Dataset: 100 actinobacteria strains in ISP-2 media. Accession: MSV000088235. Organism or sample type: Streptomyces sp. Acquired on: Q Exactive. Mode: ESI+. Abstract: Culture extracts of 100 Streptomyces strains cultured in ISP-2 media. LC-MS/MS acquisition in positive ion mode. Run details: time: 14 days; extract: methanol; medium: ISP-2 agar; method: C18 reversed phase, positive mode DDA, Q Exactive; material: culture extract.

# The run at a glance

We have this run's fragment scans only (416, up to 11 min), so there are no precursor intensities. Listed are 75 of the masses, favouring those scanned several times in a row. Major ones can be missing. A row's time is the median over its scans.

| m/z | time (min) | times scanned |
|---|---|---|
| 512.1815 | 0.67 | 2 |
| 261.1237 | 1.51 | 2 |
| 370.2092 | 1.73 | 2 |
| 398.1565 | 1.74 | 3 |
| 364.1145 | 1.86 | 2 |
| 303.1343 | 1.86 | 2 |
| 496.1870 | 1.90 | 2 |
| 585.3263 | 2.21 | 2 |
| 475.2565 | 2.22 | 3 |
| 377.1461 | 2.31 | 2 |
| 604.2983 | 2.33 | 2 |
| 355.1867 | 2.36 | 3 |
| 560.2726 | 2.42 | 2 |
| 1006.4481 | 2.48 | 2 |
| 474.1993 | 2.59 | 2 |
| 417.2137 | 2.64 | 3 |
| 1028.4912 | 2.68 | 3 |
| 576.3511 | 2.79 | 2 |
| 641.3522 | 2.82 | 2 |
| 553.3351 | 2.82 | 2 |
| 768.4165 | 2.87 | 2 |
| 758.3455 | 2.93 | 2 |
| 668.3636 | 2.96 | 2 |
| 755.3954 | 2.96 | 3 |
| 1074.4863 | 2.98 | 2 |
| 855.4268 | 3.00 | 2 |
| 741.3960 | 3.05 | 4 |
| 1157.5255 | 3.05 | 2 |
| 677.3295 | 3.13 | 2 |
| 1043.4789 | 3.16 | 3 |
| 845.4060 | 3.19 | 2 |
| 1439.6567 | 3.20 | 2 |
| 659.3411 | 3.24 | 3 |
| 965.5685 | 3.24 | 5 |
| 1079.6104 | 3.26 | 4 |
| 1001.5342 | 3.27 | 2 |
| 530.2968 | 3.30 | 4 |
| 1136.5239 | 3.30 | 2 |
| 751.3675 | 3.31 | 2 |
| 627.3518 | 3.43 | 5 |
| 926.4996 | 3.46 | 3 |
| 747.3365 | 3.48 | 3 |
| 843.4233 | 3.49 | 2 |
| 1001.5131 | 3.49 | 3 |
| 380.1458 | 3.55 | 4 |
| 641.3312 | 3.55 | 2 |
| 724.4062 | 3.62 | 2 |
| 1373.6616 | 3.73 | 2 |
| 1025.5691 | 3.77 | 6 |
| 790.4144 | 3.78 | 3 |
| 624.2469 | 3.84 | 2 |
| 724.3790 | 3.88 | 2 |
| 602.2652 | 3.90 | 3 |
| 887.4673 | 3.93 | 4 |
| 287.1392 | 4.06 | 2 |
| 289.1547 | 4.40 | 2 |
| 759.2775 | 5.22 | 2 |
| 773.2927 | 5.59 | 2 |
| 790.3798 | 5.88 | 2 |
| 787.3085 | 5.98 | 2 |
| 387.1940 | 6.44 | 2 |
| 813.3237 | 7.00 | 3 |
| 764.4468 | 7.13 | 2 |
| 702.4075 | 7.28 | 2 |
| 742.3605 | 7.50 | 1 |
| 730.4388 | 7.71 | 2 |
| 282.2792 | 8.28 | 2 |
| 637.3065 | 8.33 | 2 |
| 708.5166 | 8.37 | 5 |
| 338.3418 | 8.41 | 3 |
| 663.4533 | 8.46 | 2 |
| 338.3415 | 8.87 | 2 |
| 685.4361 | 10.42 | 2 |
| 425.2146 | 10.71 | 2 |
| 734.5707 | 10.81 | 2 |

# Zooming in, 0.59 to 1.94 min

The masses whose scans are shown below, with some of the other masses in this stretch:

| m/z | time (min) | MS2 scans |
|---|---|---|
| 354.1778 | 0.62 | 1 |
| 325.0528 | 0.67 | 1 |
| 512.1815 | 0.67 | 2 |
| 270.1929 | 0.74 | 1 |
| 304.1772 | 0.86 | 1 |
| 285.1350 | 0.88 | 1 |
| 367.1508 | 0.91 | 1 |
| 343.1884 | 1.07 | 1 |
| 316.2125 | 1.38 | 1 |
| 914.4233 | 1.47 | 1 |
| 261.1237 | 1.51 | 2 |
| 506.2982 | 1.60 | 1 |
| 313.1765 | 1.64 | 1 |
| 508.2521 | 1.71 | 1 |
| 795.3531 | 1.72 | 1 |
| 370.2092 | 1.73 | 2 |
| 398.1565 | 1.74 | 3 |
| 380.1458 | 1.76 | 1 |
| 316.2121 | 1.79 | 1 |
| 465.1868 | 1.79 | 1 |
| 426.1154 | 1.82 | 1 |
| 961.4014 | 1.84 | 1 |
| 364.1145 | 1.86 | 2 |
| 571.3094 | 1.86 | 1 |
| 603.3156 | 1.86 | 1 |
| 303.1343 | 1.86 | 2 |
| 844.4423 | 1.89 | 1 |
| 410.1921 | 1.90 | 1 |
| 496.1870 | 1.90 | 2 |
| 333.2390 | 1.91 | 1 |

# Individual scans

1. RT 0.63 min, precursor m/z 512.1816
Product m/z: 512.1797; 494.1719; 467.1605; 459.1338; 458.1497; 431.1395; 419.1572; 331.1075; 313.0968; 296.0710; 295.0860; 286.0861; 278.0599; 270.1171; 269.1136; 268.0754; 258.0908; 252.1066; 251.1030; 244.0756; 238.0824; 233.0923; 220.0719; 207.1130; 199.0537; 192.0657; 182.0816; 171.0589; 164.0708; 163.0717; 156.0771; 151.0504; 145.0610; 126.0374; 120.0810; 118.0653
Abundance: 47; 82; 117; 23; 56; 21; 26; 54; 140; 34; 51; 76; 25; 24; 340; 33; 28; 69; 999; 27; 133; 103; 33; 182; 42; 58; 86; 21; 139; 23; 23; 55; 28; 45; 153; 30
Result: C21H30N5O8S+; most likely C21H29N5O8S as [M+H]+. No structure assigned.
Annotated peaks: m/z 120.0810 C8H10N+ | m/z 126.0374 C6H8NS+ | m/z 151.0504 C7H7N2O2+ | m/z 164.0708 C9H10NO2+ | m/z 182.0816 C9H12NO3+ | m/z 192.0657 C10H10NO3+ | m/z 207.1130 C11H15N2O2+ | m/z 233.0923 C12H13N2O3+ | m/z 238.0824 C10H12N3O4+ | m/z 251.1030 C12H15N2O4+ | m/z 269.1136 C12H17N2O5+ | m/z 458.1497 C21H24N5O5S+ loss of 3 H2O | m/z 467.1605 C20H27N4O7S+ loss of CH3NO | m/z 494.1719 C21H28N5O7S+ loss of H2O | m/z 512.1797 precursor

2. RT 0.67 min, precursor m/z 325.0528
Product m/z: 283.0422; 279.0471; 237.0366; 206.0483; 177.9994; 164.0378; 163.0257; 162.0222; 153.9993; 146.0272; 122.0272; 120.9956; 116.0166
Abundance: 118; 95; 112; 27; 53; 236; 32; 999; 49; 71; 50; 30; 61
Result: Putatively N,N'-Diacetyl-L-cystine (C10H16N2O6S2, [M+H]+): CC(=O)NC(CSSCC(NC(C)=O)C(=O)O)C(=O)O. Compound class: Organic acids and derivatives / Carboxylic acids and derivatives.
Annotated peaks: m/z 116.0166 C4H6NOS+ | m/z 120.9956 C3H5O3S+ | m/z 122.0272 C3H8NO2S+ | m/z 146.0272 C5H8NO2S+ loss of C5H9NO4S | m/z 153.9993 C3H8NO2S2+ loss of C7H9NO4 | m/z 162.0222 C5H8NO3S+ (*SCC(NC(C)=O)C(=O)O) | m/z 164.0378 C5H10NO3S+ (*SCC(NC(C)=O)C(=O)O) | m/z 177.9994 C5H8NO2S2+ loss of C5H9NO4 | m/z 206.0483 C7H12NO4S+ loss of C3H5NO2S | m/z 237.0366 C7H13N2O3S2+ loss of C3H4O3 | m/z 279.0471 C9H15N2O4S2+ loss of CH2O2 | m/z 283.0422 C8H15N2O5S2+ loss of C2H2O

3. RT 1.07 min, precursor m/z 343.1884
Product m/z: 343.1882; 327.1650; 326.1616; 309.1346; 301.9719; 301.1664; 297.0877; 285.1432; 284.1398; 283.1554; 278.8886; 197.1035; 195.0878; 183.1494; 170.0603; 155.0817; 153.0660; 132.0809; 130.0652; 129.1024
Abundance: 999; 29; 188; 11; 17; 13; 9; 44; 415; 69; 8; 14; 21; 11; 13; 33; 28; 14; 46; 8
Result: C17H23N6O2+; most likely C17H22N6O2 as [M+H]+. No structure assigned.
Annotated peaks: m/z 130.0652 C9H8N+ | m/z 153.0660 C7H9N2O2+ loss of C10H14N4 | m/z 155.0817 C7H11N2O2+ loss of C10H12N4 | m/z 195.0878 C8H11N4O2+ loss of C9H12N2 | m/z 283.1554 C16H19N4O+ loss of CH4N2O | m/z 284.1398 C16H18N3O2+ loss of CH5N3 | m/z 326.1616 C17H20N5O2+ loss of NH3 | m/z 343.1882 precursor
Structure candidates for C17H22N6O2 [M+H]+, most likely first: NC(N)=NCCCC1NC(=O)C(Cc2c[nH]c3ccccc23)NC1=O, p=0.18 | none of these, p=0.82

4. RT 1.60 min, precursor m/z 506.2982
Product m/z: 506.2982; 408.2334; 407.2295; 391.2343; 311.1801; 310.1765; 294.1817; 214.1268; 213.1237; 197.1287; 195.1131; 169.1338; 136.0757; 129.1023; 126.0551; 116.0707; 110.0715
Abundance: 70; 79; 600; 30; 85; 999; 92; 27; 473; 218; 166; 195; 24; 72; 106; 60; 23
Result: C25H40N5O6+; most likely C25H39N5O6 as [M+H]+. No structure assigned. Class: Polypeptides.
Annotated peaks: m/z 116.0707 C5H10NO2+ | m/z 126.0551 C6H8NO2+ | m/z 129.1023 C6H13N2O+ | m/z 169.1338 C9H17N2O+ | m/z 195.1131 C10H15N2O2+ | m/z 197.1287 C10H17N2O2+ | m/z 213.1237 C10H17N2O3+ | m/z 294.1817 C15H24N3O3+ | m/z 310.1765 C15H24N3O4+ loss of C10H16N2O2 | m/z 407.2295 C20H31N4O5+ loss of C5H9NO | m/z 506.2982 precursor
Structure candidates for C25H39N5O6 [M+H]+, most likely first: CC(C)C(N)C(=O)N1CCCC1C(=O)N1CCCC1C(=O)N1CCCC1C(=O)N1CCCC1C(=O)O (in silico), p=0.20 | none of these, p=0.80

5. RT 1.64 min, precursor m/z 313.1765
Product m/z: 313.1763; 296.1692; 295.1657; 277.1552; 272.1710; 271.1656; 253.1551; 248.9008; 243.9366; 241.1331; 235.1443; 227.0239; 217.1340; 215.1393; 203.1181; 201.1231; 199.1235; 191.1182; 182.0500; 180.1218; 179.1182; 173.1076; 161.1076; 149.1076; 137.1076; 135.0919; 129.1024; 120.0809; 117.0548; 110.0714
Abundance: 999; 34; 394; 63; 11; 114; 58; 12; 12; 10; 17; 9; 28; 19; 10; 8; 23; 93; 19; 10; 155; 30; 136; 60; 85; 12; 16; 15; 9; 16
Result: C15H25N2O5+; most likely C15H24N2O5 as [M+H]+. No structure assigned. Class: Benzene and substituted derivatives.
Annotated peaks: m/z 129.1024 C6H13N2O+ loss of C9H12O4 | m/z 137.1076 C8H13N2+ loss of C7H12O5 | m/z 149.1076 C9H13N2+ loss of C6H12O5 | m/z 161.1076 C10H13N2+ loss of C5H12O5 | m/z 179.1182 C10H15N2O+ loss of C5H10O4 | m/z 191.1182 C11H15N2O+ loss of C4H10O4 | m/z 199.1235 C13H15N2+ | m/z 215.1393 C10H19N2O3+ loss of C5H6O2 | m/z 217.1340 C13H17N2O+ | m/z 235.1443 C13H19N2O2+ loss of C2H6O3 | m/z 253.1551 C13H21N2O3+ loss of C2H4O2 | m/z 271.1656 C13H23N2O4+ loss of C2H2O | m/z 277.1552 C15H21N2O3+ loss of 2 H2O | m/z 295.1657 C15H23N2O4+ loss of H2O | m/z 313.1763 precursor
Structure candidates for C15H24N2O5 [M+H]+, most likely first: CC(=O)Nc1cc(C)c(C)cc1NCC(O)C(O)C(O)CO (in silico), p=0.21 | none of these, p=0.79

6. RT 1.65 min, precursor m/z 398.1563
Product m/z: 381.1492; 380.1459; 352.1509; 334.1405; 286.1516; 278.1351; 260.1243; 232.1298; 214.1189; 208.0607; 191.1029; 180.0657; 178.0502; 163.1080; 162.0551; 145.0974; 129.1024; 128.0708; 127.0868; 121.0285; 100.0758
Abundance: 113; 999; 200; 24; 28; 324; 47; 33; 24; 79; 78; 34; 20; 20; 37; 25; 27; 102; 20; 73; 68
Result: C17H24N3O8+; most likely C17H23N3O8 as [M+H]+. No structure assigned. Class: Carboxylic acids and derivatives.
Annotated peaks: m/z 100.0758 C5H10NO+ | m/z 121.0285 C7H5O2+ | m/z 128.0708 C6H10NO2+ | m/z 191.1029 C7H15N2O4+ | m/z 208.0607 C10H10NO4+ loss of C7H14N2O4 | m/z 260.1243 C10H18N3O5+ loss of C7H6O3 | m/z 278.1351 C10H20N3O6+ loss of C7H4O2 | m/z 352.1509 C16H22N3O6+ loss of CH2O2 | m/z 380.1459 C17H22N3O7+ loss of H2O

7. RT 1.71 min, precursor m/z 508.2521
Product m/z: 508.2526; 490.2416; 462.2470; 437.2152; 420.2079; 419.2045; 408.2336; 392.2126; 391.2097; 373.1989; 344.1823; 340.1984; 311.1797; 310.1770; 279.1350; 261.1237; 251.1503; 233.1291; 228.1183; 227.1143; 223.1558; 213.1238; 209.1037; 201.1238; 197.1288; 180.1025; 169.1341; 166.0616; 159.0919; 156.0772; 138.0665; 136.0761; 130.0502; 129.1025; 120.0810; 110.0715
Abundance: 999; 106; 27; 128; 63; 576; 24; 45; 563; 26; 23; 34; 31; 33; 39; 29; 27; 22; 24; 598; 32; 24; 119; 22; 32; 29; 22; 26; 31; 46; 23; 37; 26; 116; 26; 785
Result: C22H34N7O7+; most likely C22H33N7O7 as [M+H]+. No structure assigned. Class: Polypeptides.
Annotated peaks: m/z 110.0715 C5H8N3+ | m/z 129.1025 C6H13N2O+ | m/z 136.0761 C8H10NO+ | m/z 156.0772 C6H10N3O2+ | m/z 197.1288 C10H17N2O2+ | m/z 209.1037 C9H13N4O2+ | m/z 223.1558 C11H19N4O+ | m/z 227.1143 C9H15N4O3+ | m/z 340.1984 C15H26N5O4+ loss of C7H8N2O3 | m/z 391.2097 C18H27N6O4+ loss of C4H7NO3 | m/z 419.2045 C19H27N6O5+ loss of C3H7NO2 | m/z 437.2152 C19H29N6O6+ loss of C3H5NO | m/z 490.2416 C22H32N7O6+ loss of H2O | m/z 508.2526 precursor

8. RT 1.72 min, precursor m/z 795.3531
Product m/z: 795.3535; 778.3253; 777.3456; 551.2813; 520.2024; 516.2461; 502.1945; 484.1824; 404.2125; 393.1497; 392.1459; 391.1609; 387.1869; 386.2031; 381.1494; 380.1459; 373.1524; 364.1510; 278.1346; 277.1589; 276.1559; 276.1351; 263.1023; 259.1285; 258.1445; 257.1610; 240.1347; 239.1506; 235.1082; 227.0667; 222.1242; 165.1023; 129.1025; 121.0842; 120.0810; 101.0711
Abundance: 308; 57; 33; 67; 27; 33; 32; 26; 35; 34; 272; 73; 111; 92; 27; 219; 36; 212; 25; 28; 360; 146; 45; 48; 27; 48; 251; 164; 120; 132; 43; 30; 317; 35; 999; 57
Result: C34H51N8O14+; most likely C34H50N8O14 as [M+H]+. No structure assigned.
Annotated peaks: m/z 101.0711 C4H9N2O+ | m/z 120.0810 C8H10N+ | m/z 129.1025 C6H13N2O+ | m/z 222.1242 C11H16N3O2+ | m/z 235.1082 C12H15N2O3+ | m/z 239.1506 C11H19N4O2+ | m/z 240.1347 C11H18N3O3+ | m/z 257.1610 C11H21N4O3+ | m/z 259.1285 C11H19N2O5+ | m/z 263.1023 C13H15N2O4+ | m/z 276.1351 C14H18N3O3+ | m/z 778.3253 C34H48N7O14+ loss of NH3 | m/z 795.3535 precursor

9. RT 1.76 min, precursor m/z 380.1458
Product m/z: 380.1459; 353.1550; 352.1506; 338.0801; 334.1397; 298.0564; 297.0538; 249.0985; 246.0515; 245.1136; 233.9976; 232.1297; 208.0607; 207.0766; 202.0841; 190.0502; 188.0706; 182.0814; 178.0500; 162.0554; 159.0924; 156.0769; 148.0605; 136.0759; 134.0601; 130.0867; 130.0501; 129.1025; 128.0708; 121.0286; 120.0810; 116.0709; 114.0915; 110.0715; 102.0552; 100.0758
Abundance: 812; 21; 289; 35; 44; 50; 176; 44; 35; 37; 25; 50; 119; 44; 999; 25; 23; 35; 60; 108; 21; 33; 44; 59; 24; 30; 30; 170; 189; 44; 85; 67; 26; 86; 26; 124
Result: Appears at about the same time as scan 6, and together they fit one molecule, C17H23N3O8, as [M+H]+ there and [M+H-H2O]+ here. So this ion is probably C17H22N3O7+.
Annotated peaks: m/z 100.0758 C5H10NO+ | m/z 110.0715 C5H8N3+ | m/z 116.0709 C5H10NO2+ | m/z 120.0810 C8H10N+ | m/z 121.0286 C7H5O2+ | m/z 128.0708 C6H10NO2+ | m/z 129.1025 C6H13N2O+ | m/z 136.0759 C8H10NO+ | m/z 148.0605 C5H10NO4+ | m/z 162.0554 C9H8NO2+ | m/z 178.0500 C9H8NO3+ | m/z 207.0766 C10H11N2O3+ loss of C7H11NO4 | m/z 208.0607 C10H10NO4+ loss of C7H12N2O3 | m/z 232.1297 C9H18N3O4+ loss of C8H4O3 | m/z 334.1397 C16H20N3O5+ loss of CH2O2 | m/z 352.1506 C16H22N3O6+ loss of CO | m/z 380.1459 precursor
Structure candidates for C17H21N3O7 [M+H]+, most likely first: O=CN(O)CCCCC(NC(=O)C1COC(c2ccccc2O)=N1)C(=O)O (in silico), p=0.16 | none of these, p=0.84

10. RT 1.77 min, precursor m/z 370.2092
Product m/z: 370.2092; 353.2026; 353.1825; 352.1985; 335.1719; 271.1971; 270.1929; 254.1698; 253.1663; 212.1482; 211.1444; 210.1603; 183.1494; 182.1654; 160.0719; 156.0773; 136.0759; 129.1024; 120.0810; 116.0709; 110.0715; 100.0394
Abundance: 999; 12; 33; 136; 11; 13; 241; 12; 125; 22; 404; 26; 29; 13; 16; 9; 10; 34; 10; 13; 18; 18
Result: C16H28N5O5+; most likely C16H27N5O5 as [M+H]+. No structure assigned.
Annotated peaks: m/z 100.0394 C4H6NO2+ | m/z 110.0715 C5H8N3+ | m/z 129.1024 C6H13N2O+ | m/z 183.1494 C10H19N2O+ loss of C6H9N3O4 | m/z 210.1603 C11H20N3O+ loss of C5H8N2O4 | m/z 211.1444 C11H19N2O2+ loss of C5H9N3O3 | m/z 253.1663 C12H21N4O2+ loss of C4H7NO3 | m/z 270.1929 C12H24N5O2+ loss of C4H4O3 | m/z 352.1985 C16H26N5O4+ loss of H2O | m/z 353.1825 C16H25N4O5+ loss of NH3 | m/z 370.2092 precursor

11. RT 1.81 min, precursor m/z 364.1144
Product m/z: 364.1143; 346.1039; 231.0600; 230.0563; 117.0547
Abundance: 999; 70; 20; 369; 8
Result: [M+H]+ of C16H17N3O7, probably 7,8-Didemethyl-8-hydroxy-5-deazariboflavin, O=c1nc2n(CC(O)C(O)C(O)CO)c3cc(O)ccc3cc-2c(=O)[nH]1.
Annotated peaks: m/z 230.0563 C11H8N3O3+ (*n1c2nc(=O)[nH]c(=O)c-2cc2ccc(O)cc21) | m/z 346.1039 C16H16N3O6+ loss of H2O | m/z 364.1143 precursor
Structure candidates for C16H17N3O7 [M+H]+, most likely first: 7,8-Didemethyl-8-hydroxy-5-deazariboflavin, O=c1nc2n(CC(O)C(O)C(O)CO)c3cc(O)ccc3cc-2c(=O)[nH]1, p=0.81 | none of these, p=0.19

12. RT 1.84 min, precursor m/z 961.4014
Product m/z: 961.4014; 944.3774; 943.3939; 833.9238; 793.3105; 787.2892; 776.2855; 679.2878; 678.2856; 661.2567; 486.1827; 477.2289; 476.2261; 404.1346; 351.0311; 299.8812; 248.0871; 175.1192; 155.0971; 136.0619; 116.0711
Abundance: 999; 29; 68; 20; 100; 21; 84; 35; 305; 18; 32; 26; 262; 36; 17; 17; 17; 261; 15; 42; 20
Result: Precursor loses H2O to 943.3939. Low-mass fragments fit 116.0711 C5H10NO2+. No confident formula. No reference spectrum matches.

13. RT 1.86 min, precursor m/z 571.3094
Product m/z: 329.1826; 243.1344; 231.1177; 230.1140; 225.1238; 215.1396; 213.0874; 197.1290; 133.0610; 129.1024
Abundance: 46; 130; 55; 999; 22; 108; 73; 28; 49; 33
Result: C25H43N6O9+; most likely C25H42N6O9 as [M+H]+. No structure assigned. Class: Polypeptides.
Annotated peaks: m/z 133.0610 C4H9N2O3+ | m/z 215.1396 C10H19N2O3+ | m/z 230.1140 C9H16N3O4+ | m/z 329.1826 C14H25N4O5+
Structure candidates for C25H42N6O9 [M+H]+, most likely first: CCC(C)C(NC(=O)C(N)CCC(=O)O)C(=O)NC(C(=O)N1CCCC1C(=O)NC(CC(N)=O)C(=O)O)C(C)C, p=0.49 | none of these, p=0.51

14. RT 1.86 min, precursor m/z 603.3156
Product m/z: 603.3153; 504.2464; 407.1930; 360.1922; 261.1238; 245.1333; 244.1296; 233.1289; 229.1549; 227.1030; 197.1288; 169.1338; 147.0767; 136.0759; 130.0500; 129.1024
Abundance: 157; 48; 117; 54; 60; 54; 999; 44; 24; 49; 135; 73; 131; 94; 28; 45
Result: Likely CC(C)C(N)C(=O)N1CCCC1C(=O)NC(Cc1ccc(O)cc1)C(=O)N1CCCC1C(=O)NC(CCC(N)=O)C(=O)O or a close isomer (C29H42N6O8, [M+H]+). Class: Polypeptides.
Annotated peaks: m/z 129.1024 C6H13N2O+ | m/z 136.0759 C8H10NO+ | m/z 147.0767 C5H11N2O3+ | m/z 169.1338 C9H17N2O+ | m/z 197.1288 C10H17N2O2+ | m/z 233.1289 C13H17N2O2+ | m/z 244.1296 C10H18N3O4+ | m/z 261.1238 C14H17N2O3+ | m/z 360.1922 C19H26N3O4+ | m/z 407.1930 C19H27N4O6+ loss of C10H16N2O2 | m/z 504.2464 C24H34N5O7+ loss of C5H9NO | m/z 603.3153 precursor

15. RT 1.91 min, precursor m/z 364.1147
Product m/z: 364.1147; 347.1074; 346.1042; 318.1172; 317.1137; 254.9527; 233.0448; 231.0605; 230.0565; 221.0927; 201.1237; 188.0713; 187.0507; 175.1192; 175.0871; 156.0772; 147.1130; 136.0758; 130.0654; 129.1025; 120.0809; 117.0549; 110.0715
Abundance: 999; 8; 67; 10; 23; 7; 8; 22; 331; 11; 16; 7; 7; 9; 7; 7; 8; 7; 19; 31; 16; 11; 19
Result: [M+H]+ of C16H17N3O7, probably 8-Hydroxy-5-deazaflavin, O=c1ccc2cc3c(=O)[nH]c(=O)[nH]c3n(CC(O)C(O)C(O)CO)c-2c1.
Annotated peaks: m/z 110.0715 C5H8N3+ | m/z 120.0809 C8H10N+ | m/z 129.1025 C6H13N2O+ | m/z 130.0654 C9H8N+ | m/z 230.0565 C11H8N3O3+ (*n1c2cc(=O)ccc-2cc2c(=O)[nH]c(=O)[nH]c21) | m/z 346.1042 C16H16N3O6+ loss of H2O | m/z 364.1147 precursor
Structure candidates for C16H17N3O7 [M+H]+, most likely first: 8-Hydroxy-5-deazaflavin, O=c1ccc2cc3c(=O)[nH]c(=O)[nH]c3n(CC(O)C(O)C(O)CO)c-2c1, p=0.78 | none of these, p=0.22

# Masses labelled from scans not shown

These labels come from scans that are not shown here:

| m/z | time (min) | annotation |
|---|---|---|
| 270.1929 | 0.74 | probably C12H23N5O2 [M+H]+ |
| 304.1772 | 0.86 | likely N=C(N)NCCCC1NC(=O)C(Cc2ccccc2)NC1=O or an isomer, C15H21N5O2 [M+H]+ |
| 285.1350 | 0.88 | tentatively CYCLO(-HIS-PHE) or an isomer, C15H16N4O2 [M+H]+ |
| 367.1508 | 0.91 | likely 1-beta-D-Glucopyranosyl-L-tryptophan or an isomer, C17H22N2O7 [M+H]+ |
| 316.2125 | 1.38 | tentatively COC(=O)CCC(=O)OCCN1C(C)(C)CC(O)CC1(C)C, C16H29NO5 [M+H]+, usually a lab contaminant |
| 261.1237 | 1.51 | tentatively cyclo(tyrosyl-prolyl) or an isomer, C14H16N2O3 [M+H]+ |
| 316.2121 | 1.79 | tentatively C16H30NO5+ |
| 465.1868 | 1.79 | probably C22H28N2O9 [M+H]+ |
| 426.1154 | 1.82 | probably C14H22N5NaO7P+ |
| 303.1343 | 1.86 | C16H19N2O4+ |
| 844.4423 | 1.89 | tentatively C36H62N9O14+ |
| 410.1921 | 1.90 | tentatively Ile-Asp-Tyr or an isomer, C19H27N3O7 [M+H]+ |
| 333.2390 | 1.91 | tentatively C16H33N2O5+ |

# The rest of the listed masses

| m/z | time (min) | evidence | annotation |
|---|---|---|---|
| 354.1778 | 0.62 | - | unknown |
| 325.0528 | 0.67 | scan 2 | putatively N,N'-Diacetyl-L-cystine, C10H16N2O6S2 [M+H]+ |
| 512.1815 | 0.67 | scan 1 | probably C21H29N5O8S [M+H]+ |
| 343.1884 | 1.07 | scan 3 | probably C17H22N6O2 [M+H]+ |
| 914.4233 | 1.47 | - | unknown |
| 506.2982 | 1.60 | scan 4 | probably C25H39N5O6 [M+H]+ |
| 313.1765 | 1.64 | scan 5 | probably C15H24N2O5 [M+H]+ |
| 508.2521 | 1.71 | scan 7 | probably C22H33N7O7 [M+H]+ |
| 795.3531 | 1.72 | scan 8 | probably C34H50N8O14 [M+H]+ |
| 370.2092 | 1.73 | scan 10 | probably C16H27N5O5 [M+H]+ |
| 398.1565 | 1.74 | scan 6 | probably C17H23N3O8 [M+H]+ |
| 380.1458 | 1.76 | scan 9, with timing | probably [M+H-H2O]+ of the molecule that gives 398.1565 (C17H23N3O8) |
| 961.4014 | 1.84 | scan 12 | unknown |
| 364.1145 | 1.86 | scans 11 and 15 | likely 7,8-Didemethyl-8-hydroxy-5-deazariboflavin, C16H17N3O7 [M+H]+ |
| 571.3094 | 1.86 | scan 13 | probably C25H42N6O9 [M+H]+ |
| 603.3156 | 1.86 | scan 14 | likely CC(C)C(N)C(=O)N1CCCC1C(=O)NC(Cc1ccc(O)cc1)C(=O)N1CCCC1C(=O)NC(CCC(N)=O)C(=O)O or an isomer, C29H42N6O8 [M+H]+ |
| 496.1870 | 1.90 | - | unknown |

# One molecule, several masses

- At 1.74 min, 2 masses probably come from one molecule, C17H23N3O8: 398.1565 [M+H]+ and 380.1458 [M+H-H2O]+.